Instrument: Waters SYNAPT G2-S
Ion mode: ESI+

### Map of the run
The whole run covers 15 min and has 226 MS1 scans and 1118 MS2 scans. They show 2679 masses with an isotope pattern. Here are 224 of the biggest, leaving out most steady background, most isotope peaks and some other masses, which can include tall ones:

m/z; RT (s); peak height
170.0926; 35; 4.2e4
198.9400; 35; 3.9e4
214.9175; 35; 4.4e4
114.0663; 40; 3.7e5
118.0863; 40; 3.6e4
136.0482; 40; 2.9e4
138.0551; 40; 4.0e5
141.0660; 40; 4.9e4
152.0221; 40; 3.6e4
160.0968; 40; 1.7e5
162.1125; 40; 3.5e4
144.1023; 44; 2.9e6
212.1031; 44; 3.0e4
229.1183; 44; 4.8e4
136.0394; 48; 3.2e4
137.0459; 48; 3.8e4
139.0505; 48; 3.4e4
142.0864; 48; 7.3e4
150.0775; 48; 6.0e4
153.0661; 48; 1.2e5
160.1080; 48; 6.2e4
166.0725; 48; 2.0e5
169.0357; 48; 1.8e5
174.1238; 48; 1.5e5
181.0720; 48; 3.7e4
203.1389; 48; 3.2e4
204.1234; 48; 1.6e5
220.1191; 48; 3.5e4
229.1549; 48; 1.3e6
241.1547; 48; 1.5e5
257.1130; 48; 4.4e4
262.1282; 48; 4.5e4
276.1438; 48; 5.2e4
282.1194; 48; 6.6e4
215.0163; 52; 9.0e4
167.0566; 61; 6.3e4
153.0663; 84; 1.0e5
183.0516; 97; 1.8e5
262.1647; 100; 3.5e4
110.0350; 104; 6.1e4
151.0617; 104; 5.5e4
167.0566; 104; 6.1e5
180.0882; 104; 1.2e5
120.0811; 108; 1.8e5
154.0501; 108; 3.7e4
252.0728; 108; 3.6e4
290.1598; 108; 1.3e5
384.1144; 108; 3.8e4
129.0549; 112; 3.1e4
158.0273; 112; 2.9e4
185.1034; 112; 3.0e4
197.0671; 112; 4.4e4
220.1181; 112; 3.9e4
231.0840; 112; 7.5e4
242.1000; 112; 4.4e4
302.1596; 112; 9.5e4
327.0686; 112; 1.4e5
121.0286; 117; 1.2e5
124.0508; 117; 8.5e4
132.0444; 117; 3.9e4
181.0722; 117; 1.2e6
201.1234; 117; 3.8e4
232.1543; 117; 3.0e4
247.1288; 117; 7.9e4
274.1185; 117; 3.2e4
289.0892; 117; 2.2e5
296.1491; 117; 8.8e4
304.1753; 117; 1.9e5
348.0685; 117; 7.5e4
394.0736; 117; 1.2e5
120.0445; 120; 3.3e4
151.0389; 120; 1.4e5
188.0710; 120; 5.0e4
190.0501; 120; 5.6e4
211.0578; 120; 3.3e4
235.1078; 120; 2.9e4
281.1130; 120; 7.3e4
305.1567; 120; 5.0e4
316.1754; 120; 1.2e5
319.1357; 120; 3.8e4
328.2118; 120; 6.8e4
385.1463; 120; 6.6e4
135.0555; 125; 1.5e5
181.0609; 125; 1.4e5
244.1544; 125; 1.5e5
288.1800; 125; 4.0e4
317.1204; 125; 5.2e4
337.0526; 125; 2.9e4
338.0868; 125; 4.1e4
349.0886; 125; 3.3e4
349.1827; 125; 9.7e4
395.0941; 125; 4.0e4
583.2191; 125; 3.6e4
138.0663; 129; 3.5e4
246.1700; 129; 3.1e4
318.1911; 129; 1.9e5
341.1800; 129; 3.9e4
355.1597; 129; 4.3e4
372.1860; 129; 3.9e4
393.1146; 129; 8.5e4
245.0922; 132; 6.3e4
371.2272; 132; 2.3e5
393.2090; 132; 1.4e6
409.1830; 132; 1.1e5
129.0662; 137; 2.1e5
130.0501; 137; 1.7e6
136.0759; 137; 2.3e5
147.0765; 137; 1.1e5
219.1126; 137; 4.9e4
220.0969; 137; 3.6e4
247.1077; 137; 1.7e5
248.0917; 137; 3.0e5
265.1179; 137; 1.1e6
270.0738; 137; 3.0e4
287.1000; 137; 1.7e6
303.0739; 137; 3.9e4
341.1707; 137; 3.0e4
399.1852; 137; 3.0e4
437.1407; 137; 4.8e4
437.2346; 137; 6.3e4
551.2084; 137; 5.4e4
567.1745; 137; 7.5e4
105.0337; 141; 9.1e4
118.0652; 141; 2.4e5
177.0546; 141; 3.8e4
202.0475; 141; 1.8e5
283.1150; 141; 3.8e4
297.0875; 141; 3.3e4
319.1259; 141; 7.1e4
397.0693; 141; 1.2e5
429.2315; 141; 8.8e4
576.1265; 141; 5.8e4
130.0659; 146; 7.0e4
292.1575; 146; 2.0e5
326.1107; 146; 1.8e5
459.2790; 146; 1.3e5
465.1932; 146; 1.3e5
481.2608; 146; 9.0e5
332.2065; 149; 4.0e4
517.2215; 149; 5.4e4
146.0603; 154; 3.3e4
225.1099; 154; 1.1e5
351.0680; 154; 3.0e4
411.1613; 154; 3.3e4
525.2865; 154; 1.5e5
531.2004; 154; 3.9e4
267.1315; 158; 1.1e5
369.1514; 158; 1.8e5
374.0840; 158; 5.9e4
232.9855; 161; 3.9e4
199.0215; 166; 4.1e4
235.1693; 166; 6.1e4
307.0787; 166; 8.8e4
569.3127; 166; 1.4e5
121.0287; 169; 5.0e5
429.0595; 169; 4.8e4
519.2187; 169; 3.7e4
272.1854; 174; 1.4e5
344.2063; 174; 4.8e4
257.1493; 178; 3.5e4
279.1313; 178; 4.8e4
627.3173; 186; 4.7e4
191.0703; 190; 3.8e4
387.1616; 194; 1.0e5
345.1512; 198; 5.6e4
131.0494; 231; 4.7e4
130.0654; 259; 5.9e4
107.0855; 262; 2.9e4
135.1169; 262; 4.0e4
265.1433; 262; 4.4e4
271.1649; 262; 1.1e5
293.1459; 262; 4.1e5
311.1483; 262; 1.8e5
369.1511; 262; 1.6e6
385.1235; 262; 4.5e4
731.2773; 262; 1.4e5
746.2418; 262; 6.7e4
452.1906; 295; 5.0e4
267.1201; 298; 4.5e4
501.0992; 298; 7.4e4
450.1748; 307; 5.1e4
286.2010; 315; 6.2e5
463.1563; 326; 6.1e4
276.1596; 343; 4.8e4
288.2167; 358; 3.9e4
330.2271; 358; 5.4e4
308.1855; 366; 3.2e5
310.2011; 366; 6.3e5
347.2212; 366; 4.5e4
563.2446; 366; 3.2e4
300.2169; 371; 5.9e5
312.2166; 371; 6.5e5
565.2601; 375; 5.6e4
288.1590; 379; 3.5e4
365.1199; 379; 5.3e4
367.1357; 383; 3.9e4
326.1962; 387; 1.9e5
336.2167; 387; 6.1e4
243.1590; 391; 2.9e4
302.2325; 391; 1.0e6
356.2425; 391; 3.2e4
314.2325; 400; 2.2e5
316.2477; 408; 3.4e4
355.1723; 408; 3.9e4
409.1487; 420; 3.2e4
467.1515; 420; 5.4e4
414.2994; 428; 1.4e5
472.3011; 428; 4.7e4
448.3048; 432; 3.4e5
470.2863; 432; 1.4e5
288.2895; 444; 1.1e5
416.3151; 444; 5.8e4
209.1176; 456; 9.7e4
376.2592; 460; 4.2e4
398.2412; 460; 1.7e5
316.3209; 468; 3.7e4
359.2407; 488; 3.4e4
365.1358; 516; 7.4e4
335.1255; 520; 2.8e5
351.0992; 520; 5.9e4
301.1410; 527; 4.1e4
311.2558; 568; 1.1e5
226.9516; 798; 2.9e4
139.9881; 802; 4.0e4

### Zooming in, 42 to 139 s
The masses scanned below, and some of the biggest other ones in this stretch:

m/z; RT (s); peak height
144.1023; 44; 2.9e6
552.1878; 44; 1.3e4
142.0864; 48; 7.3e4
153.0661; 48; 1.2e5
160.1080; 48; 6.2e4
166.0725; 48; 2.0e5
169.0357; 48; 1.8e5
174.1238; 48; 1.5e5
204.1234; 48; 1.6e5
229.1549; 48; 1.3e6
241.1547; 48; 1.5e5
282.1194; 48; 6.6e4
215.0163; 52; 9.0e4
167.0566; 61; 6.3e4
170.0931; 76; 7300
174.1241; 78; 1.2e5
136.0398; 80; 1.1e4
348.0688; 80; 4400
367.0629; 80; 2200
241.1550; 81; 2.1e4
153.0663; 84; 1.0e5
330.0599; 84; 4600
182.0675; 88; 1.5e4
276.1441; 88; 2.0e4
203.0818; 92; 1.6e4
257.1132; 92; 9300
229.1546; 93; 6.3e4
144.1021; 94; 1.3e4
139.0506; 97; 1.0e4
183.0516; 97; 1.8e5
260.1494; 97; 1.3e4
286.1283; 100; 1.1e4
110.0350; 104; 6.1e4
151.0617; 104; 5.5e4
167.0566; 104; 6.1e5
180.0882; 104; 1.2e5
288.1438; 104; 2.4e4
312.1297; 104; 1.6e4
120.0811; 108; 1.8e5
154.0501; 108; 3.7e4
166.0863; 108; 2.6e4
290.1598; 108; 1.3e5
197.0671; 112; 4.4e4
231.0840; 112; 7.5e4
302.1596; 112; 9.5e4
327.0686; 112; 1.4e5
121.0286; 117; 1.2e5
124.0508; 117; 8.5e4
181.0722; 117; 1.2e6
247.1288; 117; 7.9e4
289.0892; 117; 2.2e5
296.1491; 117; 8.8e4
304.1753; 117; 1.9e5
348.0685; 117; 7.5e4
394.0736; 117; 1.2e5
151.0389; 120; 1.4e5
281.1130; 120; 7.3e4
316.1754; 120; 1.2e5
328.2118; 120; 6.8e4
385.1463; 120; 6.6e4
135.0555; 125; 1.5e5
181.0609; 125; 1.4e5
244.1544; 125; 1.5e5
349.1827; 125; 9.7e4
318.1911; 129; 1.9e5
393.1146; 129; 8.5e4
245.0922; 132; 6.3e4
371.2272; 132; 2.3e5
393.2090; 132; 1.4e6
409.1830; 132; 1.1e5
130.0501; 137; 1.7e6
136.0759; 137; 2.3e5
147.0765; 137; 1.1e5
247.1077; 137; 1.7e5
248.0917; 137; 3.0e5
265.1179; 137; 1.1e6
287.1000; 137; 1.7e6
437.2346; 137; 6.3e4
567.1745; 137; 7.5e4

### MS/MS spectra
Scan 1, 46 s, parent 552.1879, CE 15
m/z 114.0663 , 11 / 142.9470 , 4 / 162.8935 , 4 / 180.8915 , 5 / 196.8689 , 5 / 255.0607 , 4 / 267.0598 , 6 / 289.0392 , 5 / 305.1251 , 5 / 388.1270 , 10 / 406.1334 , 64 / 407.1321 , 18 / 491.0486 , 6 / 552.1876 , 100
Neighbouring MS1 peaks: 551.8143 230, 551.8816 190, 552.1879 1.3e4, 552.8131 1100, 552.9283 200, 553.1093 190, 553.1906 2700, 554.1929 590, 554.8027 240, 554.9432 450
Tentative composition C20H35NNaO15+. Likely class: Organooxygen compounds.
Fragment ions: 289.0392: C7H13O12+ | 305.1251: C13H21O8+ | 406.1334: C14H25NNaO11+ | 552.1876: C20H35NNaO15+ precursor

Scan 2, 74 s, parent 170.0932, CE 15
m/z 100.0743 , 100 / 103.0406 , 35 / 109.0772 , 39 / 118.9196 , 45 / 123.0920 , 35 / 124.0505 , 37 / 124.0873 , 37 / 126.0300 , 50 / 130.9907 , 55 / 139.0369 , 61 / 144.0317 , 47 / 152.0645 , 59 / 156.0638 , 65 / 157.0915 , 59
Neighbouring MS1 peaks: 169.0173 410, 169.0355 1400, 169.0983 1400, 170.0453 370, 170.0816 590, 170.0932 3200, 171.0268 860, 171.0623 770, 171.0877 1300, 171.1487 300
The ion is C7H12N3O2+. This scan alone may not settle the call.

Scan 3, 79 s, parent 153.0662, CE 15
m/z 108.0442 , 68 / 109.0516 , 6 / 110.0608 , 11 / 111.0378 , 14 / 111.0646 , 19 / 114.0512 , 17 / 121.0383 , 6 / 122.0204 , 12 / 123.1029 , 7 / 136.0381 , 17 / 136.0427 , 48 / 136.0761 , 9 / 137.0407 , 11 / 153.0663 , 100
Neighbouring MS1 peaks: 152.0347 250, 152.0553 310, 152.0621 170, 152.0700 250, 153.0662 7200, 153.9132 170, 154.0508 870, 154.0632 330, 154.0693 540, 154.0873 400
The ion is C7H9N2O2+. This scan alone may not settle the call.

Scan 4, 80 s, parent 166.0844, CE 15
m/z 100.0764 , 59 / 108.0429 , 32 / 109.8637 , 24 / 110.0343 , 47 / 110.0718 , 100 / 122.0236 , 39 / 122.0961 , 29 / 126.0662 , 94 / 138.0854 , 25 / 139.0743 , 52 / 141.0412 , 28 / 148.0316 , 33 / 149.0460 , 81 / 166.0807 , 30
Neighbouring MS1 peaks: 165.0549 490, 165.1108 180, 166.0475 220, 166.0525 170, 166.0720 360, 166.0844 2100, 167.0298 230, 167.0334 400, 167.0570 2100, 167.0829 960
Tentative composition C7H13NNaO2+. Another ion of the same compound would help confirm this.

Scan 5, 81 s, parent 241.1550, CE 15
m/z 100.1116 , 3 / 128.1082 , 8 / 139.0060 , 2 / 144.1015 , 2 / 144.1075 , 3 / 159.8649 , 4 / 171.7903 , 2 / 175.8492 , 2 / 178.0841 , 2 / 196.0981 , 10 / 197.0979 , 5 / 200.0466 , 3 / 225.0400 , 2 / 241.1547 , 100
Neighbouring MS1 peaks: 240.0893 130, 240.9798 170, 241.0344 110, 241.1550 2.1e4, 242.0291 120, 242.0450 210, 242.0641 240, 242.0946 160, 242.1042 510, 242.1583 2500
Tentative composition C12H21N2O3+. This scan alone may not settle the call.

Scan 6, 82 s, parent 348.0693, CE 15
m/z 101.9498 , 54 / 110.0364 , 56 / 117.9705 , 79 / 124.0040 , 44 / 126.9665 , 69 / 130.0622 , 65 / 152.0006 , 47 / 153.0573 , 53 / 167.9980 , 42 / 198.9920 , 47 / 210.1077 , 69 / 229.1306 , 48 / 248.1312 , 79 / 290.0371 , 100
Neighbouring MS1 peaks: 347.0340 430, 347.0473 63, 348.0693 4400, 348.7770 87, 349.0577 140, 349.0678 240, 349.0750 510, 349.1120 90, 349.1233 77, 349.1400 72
The ion is C14H15NNaO8+. Another ion of the same compound would help confirm this. Some main peaks are unassigned, so the spectrum may be mixed.

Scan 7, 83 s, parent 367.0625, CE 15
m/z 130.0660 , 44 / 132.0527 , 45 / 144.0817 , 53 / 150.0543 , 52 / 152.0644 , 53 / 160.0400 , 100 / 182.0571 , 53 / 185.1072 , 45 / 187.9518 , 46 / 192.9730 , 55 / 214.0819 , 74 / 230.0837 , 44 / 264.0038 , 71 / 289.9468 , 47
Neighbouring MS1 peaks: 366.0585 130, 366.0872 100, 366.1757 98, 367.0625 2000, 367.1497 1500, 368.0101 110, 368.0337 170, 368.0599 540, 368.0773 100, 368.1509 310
Low-mass fragments fit 144.0817 C10H10N+, 130.0660 C9H8N+. Often a marker: 130.0660 (indole methylene); isomers are possible. Ranked ion formulas (unconfirmed): C12H19N2O7S2+ 0.13. The spectrum may be mixed.

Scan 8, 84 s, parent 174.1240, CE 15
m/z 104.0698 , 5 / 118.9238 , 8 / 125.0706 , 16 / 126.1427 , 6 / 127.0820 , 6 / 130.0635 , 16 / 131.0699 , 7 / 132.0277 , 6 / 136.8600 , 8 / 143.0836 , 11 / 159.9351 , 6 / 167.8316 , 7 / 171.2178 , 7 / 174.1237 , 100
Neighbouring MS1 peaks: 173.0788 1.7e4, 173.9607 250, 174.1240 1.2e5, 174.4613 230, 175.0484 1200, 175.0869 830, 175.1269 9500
Low-mass fragments fit 104.0698 C4H10NO2+.

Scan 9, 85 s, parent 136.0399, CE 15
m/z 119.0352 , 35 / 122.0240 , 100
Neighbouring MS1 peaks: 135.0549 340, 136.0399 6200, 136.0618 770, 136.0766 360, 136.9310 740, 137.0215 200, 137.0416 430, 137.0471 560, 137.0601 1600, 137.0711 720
Tentative composition C7H6NO2+. Possibly formed in the source.
Fragment ions: 122.0240: C6H4NO2+ (loss of CH2)

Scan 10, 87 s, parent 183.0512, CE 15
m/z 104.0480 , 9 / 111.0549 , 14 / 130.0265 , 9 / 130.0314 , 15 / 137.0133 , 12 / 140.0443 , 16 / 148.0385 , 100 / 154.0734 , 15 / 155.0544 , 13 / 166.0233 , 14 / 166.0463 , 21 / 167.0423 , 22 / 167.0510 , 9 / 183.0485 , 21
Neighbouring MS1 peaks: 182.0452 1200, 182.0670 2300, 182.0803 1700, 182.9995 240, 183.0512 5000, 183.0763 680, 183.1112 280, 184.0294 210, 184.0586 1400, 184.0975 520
Tentative composition C6H7N4O3+.
Chance of each structure for C6H6N4O3 [M+H]+: 9-Methyluric acid, Cn1c(=O)[nH]c2c(=O)[nH]c(=O)[nH]c21 (0.23) | 3-methyluric acid, Cn1c(=O)[nH]c(=O)c2[nH]c(=O)[nH]c21 (0.05) | 7-Methyluric acid, Cn1c(=O)[nH]c2[nH]c(=O)[nH]c(=O)c21 (0.03) | something else (0.69)
Fragment ions: 111.0549: C5H7N2O+ (loss of CN2O2) | 140.0443: C5H6N3O2+ (loss of HNCO)

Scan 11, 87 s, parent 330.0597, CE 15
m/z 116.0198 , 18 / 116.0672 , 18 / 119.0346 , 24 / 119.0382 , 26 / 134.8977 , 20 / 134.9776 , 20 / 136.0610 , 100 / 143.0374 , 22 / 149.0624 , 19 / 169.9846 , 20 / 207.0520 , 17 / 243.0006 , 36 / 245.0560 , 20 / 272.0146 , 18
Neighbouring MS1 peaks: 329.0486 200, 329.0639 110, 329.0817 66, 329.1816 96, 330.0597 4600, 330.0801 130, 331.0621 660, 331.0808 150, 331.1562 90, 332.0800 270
Tentative composition C10H13N5O6P+.

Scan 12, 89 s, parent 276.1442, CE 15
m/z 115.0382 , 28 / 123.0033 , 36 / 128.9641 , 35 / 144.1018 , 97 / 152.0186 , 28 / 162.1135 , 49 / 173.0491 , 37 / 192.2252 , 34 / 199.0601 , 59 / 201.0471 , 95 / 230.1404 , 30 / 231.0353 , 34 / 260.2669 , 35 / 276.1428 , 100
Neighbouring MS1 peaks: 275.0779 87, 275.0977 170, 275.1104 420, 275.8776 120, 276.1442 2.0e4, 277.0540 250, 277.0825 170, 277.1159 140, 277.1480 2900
Mass differences fit CH2O2 to 230.1404, C5H8O4 to 144.1018.

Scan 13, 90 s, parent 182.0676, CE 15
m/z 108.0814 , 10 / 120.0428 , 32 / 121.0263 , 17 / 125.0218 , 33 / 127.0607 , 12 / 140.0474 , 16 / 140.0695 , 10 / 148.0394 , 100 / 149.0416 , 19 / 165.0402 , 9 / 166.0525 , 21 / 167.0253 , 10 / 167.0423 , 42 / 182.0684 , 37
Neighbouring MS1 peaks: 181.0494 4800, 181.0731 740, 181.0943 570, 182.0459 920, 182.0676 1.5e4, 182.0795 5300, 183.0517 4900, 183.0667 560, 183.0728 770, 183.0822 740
Ion C6H8N5O2+, likely [M+H]+ of C6H7N5O2; structure open. This scan alone may not settle the call.
Fragment ions: 127.0607: C4H7N4O+ (loss of C2HNO) | 165.0402: C6H5N4O2+ (loss of NH3) | 182.0684: C6H8N5O2+ precursor

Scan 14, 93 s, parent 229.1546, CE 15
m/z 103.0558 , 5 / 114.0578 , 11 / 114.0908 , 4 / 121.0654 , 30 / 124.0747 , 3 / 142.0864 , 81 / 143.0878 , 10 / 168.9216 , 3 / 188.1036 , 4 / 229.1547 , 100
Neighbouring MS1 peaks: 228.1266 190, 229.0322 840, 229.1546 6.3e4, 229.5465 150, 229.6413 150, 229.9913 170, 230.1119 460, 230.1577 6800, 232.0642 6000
[M+H]+ of C11H20N2O3; best candidate, uncertain: Tmap, CC(C(=O)N1CCCC1C(=O)[O-])[N+](C)(C)C. This scan alone may not settle the call.
Chance of each structure for C11H20N2O3 [M+H]+: Tmap, CC(C(=O)N1CCCC1C(=O)[O-])[N+](C)(C)C (0.67) | something else (0.33)
Fragment ions: 114.0908: C6H12NO+ | 121.0654: C8H9O+ | 142.0864: C7H12NO2+ (loss of C4H9NO) | 229.1547: C11H21N2O3+ precursor

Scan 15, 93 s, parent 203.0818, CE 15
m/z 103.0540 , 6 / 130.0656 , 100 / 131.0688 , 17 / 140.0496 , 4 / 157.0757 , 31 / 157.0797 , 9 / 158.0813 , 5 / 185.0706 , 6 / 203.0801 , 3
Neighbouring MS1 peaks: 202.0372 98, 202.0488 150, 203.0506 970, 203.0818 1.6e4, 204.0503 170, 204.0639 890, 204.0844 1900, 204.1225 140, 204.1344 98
Ion C11H11N2O2+, likely [M+H]+ of C11H10N2O2; structure open.
Chance of each structure for C11H10N2O2 [M+H]+: Imino-tryptophan, N=C(Cc1c[nH]c2ccccc12)C(=O)O (0.09) | 2-(1H-1,4-benzodiazepin-3-yl)acetic acid, O=C(O)CC1=CNc2ccccc2C=N1 (0.03) | something else (0.88)
Fragment ions: 103.0540: C8H7+ | 130.0656: C9H8N+ (loss of C2H3NO2) | 140.0496: C10H6N+ (loss of CH5NO2) | 157.0757: C10H9N2+ (loss of CH2O2) | 185.0706: C11H9N2O+ (loss of H2O) | 203.0801: C11H11N2O2+ precursor

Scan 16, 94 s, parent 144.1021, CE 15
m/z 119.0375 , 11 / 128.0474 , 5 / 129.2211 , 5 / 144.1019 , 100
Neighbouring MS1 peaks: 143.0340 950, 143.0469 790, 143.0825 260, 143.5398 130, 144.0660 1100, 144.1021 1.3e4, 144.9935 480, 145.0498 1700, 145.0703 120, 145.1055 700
The ion is C7H14NO2+. This scan alone may not settle the call.

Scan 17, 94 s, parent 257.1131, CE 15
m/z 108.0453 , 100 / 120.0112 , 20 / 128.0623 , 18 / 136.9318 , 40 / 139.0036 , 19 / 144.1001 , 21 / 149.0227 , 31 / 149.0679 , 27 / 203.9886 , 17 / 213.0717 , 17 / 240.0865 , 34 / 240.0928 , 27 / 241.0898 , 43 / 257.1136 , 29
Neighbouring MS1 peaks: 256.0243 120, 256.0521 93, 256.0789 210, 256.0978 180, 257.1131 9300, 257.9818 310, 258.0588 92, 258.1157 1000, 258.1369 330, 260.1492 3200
Tentative composition C11H17N2O5+. This scan alone may not settle the call.

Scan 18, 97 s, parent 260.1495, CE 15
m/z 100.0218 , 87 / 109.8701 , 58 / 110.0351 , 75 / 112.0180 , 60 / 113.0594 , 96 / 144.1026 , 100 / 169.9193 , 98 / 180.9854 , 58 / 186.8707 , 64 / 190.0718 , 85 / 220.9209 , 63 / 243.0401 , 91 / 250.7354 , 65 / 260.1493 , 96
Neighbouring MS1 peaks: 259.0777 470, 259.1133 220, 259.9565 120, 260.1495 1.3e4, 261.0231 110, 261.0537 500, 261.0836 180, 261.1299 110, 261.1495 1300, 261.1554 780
Tentative composition C12H22NO5+. Some main peaks are unassigned, so the spectrum may be mixed.

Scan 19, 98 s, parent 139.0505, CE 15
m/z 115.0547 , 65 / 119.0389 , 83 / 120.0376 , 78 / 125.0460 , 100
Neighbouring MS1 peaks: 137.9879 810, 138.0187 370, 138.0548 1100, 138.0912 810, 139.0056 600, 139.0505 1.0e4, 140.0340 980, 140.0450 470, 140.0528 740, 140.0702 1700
The ion is C6H7N2O2+. This scan alone may not settle the call.

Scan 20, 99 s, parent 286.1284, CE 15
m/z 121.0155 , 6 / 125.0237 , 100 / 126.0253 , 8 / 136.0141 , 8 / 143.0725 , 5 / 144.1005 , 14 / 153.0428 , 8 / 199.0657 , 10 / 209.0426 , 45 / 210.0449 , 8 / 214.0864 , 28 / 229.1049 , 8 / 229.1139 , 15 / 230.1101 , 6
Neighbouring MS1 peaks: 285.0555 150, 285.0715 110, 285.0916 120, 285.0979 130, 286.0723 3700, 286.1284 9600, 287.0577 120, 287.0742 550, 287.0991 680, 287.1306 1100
Ion C13H20NO6+, likely [M+H]+ of C13H19NO6; structure open. This scan alone may not settle the call.
Chance of each structure for C13H19NO6 [M+H]+: 5-hydroxymethyl-2-furoylcarnitine, C[N+](C)(C)CC(CC(=O)[O-])OC(=O)c1ccc(CO)o1 (0.37) | something else (0.63)
Fragment ions: 125.0237: C6H5O3+ | 214.0864: C13H12NO2+

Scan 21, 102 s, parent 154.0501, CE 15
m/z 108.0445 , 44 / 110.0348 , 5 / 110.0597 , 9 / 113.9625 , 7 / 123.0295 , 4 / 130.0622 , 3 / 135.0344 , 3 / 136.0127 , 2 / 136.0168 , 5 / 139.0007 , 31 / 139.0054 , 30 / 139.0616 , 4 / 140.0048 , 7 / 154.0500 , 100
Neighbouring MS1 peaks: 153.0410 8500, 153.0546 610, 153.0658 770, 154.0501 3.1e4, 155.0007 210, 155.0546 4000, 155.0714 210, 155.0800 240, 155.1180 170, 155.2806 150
Tentative composition C7H8NO3+.

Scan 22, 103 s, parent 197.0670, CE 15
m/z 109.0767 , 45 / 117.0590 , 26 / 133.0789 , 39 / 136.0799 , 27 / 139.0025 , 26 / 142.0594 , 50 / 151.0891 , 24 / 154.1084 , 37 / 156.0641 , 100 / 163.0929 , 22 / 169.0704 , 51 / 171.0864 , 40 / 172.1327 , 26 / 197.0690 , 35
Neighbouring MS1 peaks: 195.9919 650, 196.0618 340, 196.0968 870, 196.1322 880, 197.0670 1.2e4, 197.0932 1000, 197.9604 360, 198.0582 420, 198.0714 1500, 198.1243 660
The ion is C7H9N4O3+. This scan alone may not settle the call. Some main peaks are unassigned, so the spectrum may be mixed.

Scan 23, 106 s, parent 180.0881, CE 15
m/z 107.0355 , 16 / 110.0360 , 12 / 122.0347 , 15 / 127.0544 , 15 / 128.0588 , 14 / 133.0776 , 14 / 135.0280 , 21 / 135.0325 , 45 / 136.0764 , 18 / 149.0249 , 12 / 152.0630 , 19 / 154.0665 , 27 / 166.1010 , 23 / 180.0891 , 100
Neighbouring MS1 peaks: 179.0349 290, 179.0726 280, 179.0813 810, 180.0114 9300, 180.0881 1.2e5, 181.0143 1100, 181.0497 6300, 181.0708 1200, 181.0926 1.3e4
The ion is C7H10N5O+. This scan alone may not settle the call. Some main peaks are unassigned, so the spectrum may be mixed.

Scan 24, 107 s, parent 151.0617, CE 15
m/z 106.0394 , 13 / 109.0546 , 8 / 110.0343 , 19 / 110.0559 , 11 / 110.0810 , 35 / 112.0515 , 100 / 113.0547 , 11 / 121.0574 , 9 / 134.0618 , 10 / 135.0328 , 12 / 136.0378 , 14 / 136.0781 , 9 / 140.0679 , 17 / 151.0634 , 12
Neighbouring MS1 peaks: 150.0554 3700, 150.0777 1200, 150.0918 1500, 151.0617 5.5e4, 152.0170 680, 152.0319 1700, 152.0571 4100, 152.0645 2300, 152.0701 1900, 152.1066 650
Ion C6H7N4O+, likely [M+H]+ of C6H6N4O; structure open. Likely class: Imidazopyrimidines. This scan alone may not settle the call.
Chance of each structure for C6H6N4O [M+H]+: 6-methoxy-9H-purine, COc1ncnc2[nH]cnc12 (0.18) | 1-Methylhypoxanthine, Cn1cnc2nc[nH]c2c1=O (0.12) | Cn1cnc(O)c2ncnc1-2 (in silico) (0.05) | 1-methyl-7H-purin-2-one, Cn1cc2[nH]cnc2nc1=O (0.03) | something else (0.62)
Fragment ions: 106.0394: C5H4N3+ (loss of CH3NO) | 110.0343: C4H4N3O+ (loss of C2H3N) | 112.0515: C4H6N3O+ (loss of C2HN)

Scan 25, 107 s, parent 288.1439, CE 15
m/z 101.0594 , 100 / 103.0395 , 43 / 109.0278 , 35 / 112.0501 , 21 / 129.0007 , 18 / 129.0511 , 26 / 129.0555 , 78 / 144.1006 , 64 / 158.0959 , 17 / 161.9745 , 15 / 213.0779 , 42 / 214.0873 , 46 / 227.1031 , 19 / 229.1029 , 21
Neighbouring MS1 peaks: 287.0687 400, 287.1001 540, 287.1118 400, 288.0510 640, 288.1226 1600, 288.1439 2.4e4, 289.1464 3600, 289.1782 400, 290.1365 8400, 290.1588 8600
Low-mass fragments fit 103.0395 C4H7O3+.

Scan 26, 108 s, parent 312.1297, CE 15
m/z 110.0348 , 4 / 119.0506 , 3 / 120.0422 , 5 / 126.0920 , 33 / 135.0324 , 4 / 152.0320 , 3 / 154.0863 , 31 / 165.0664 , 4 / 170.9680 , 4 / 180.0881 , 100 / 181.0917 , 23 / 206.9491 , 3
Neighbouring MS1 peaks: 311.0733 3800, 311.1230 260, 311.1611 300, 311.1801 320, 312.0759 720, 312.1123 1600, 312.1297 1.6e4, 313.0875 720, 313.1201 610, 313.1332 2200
Likely N2,N2-Dimethylguanosine, CN(C)c1nc2c(ncn2C2OC(CO)C(O)C2O)c(=O)[nH]1 or a close isomer (C12H17N5O5, [M+H]+). Likely class: Purine nucleosides.
Chance of each structure for C12H17N5O5 [M+H]+: N2,N2-Dimethylguanosine, CN(C)c1nc2c(ncn2C2OC(CO)C(O)C2O)c(=O)[nH]1 (0.45) | something else (0.55)
Fragment ions: 110.0348: C4H4N3O+ | 126.0920: C7H12NO+ | 154.0863: C8H12NO2+ | 180.0881: C7H10N5O+

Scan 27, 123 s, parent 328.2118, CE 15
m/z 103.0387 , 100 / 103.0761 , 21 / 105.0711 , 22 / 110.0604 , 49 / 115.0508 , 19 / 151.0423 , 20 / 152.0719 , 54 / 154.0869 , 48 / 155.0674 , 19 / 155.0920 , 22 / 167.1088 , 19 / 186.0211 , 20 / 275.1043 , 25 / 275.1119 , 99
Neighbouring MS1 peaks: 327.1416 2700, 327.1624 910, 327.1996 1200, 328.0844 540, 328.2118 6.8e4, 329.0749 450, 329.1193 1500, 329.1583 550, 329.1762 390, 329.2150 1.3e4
Low-mass fragments fit 152.0719 C8H10NO2+, 105.0711 C8H9+, 103.0387 C4H7O3+.

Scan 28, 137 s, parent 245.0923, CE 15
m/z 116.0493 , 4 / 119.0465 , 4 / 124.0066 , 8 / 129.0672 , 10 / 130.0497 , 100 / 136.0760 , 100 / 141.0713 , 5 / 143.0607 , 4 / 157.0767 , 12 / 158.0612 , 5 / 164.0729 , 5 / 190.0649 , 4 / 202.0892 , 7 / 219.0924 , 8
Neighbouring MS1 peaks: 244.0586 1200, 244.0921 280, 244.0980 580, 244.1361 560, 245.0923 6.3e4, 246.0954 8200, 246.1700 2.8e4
Tentative composition C13H13N2O3+. Another ion of the same compound would help confirm this.
Fragment ions: 116.0493: C8H6N+ | 119.0465: C3H7N2O3+ | 129.0672: C5H9N2O2+ | 130.0497: C5H8NO3+ | 136.0760: C8H10NO+ | 141.0713: C11H9+ | 157.0767: C10H9N2+ (loss of C3H4O3) | 158.0612: C10H8NO+ (loss of C3H5NO2)

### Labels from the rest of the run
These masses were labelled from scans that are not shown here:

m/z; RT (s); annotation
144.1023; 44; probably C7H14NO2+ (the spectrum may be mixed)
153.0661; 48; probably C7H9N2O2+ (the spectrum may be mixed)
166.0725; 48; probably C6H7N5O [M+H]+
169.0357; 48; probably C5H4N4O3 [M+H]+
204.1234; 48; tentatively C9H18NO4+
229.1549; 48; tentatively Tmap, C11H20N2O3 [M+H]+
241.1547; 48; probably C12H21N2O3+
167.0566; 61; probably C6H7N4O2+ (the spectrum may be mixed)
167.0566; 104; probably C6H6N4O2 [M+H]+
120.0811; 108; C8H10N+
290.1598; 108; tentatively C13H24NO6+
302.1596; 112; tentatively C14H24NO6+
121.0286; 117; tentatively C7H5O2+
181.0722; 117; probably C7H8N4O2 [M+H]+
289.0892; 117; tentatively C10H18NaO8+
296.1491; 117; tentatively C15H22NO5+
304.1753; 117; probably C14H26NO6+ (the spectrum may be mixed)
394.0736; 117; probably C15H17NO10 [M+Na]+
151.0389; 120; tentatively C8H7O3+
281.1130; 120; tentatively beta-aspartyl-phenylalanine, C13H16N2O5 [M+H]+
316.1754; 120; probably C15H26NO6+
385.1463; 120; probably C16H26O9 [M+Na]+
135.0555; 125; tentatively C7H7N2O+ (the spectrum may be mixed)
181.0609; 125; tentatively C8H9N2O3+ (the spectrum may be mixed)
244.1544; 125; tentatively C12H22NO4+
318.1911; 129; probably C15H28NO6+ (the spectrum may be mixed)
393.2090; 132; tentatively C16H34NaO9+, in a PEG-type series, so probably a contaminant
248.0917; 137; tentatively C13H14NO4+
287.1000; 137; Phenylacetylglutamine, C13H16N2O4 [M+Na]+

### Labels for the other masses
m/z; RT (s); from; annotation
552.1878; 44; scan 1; tentatively C20H35NNaO15+
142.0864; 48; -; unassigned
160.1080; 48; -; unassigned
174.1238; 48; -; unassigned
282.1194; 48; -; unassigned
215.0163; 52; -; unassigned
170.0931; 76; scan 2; probably C7H12N3O2+
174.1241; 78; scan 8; unassigned
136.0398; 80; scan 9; tentatively C7H6NO2+
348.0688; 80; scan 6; probably C14H15NNaO8+ (the spectrum may be mixed)
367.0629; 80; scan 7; unassigned
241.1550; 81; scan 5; tentatively C12H21N2O3+
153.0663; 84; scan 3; probably C7H9N2O2+
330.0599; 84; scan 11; tentatively C10H13N5O6P+
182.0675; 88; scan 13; probably C6H7N5O2 [M+H]+
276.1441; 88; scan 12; unassigned
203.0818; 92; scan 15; probably C11H10N2O2 [M+H]+
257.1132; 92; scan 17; tentatively C11H17N2O5+
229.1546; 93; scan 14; tentatively Tmap, C11H20N2O3 [M+H]+
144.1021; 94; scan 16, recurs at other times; probably C7H14NO2+ (perhaps background, or a peak's tail)
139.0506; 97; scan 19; probably C6H7N2O2+
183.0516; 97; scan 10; tentatively C6H7N4O3+
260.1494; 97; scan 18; tentatively C12H22NO5+ (the spectrum may be mixed)
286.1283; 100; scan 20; probably C13H19NO6 [M+H]+
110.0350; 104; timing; probably an in-source fragment of the molecule that gives 151.0617 (C6H6N4O)
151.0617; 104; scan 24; probably C6H6N4O [M+H]+
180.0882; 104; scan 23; probably C7H10N5O+ (the spectrum may be mixed)
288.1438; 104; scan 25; unassigned
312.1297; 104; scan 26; likely N2,N2-Dimethylguanosine or an isomer, C12H17N5O5 [M+H]+
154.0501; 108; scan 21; tentatively C7H8NO3+
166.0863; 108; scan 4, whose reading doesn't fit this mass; unassigned
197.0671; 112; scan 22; probably C7H9N4O3+ (the spectrum may be mixed)
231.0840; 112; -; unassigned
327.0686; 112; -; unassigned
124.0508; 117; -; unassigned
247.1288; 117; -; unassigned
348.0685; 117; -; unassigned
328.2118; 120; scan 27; unassigned
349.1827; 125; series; probably a PEG-type polymer or detergent, in a series with steps of C2H4O
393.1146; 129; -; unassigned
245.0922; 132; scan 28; tentatively C13H13N2O3+
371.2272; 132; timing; probably [M+H]+ of the molecule that gives 393.2090 (tentatively C16H34O9), in a PEG-type series, so probably a contaminant
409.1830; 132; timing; probably [M+K]+ of the molecule that gives 393.2090 (tentatively C16H34O9), in a PEG-type series, so probably a contaminant
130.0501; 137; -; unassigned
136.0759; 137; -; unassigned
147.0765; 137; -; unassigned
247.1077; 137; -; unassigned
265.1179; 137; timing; probably [M+H]+ of the molecule that gives 287.1000 (Phenylacetylglutamine)
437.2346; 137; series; probably a PEG-type polymer or detergent, in a series with steps of C2H4O
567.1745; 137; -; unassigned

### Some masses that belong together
- At 104 s, 2 masses probably come from one molecule, C6H6N4O: 151.0617 [M+H]+ and 110.0350 fragment.
- At 132 s, 3 masses probably come from one molecule, C16H34O9, in a PEG-type series, so probably a contaminant: 393.2090 [M+Na]+, 371.2272 [M+H]+ and 409.1830 [M+K]+.
- At 137 s, 2 masses probably come from one molecule, Phenylacetylglutamine (C13H16N2O4): 287.1000 [M+Na]+ and 265.1179 [M+H]+.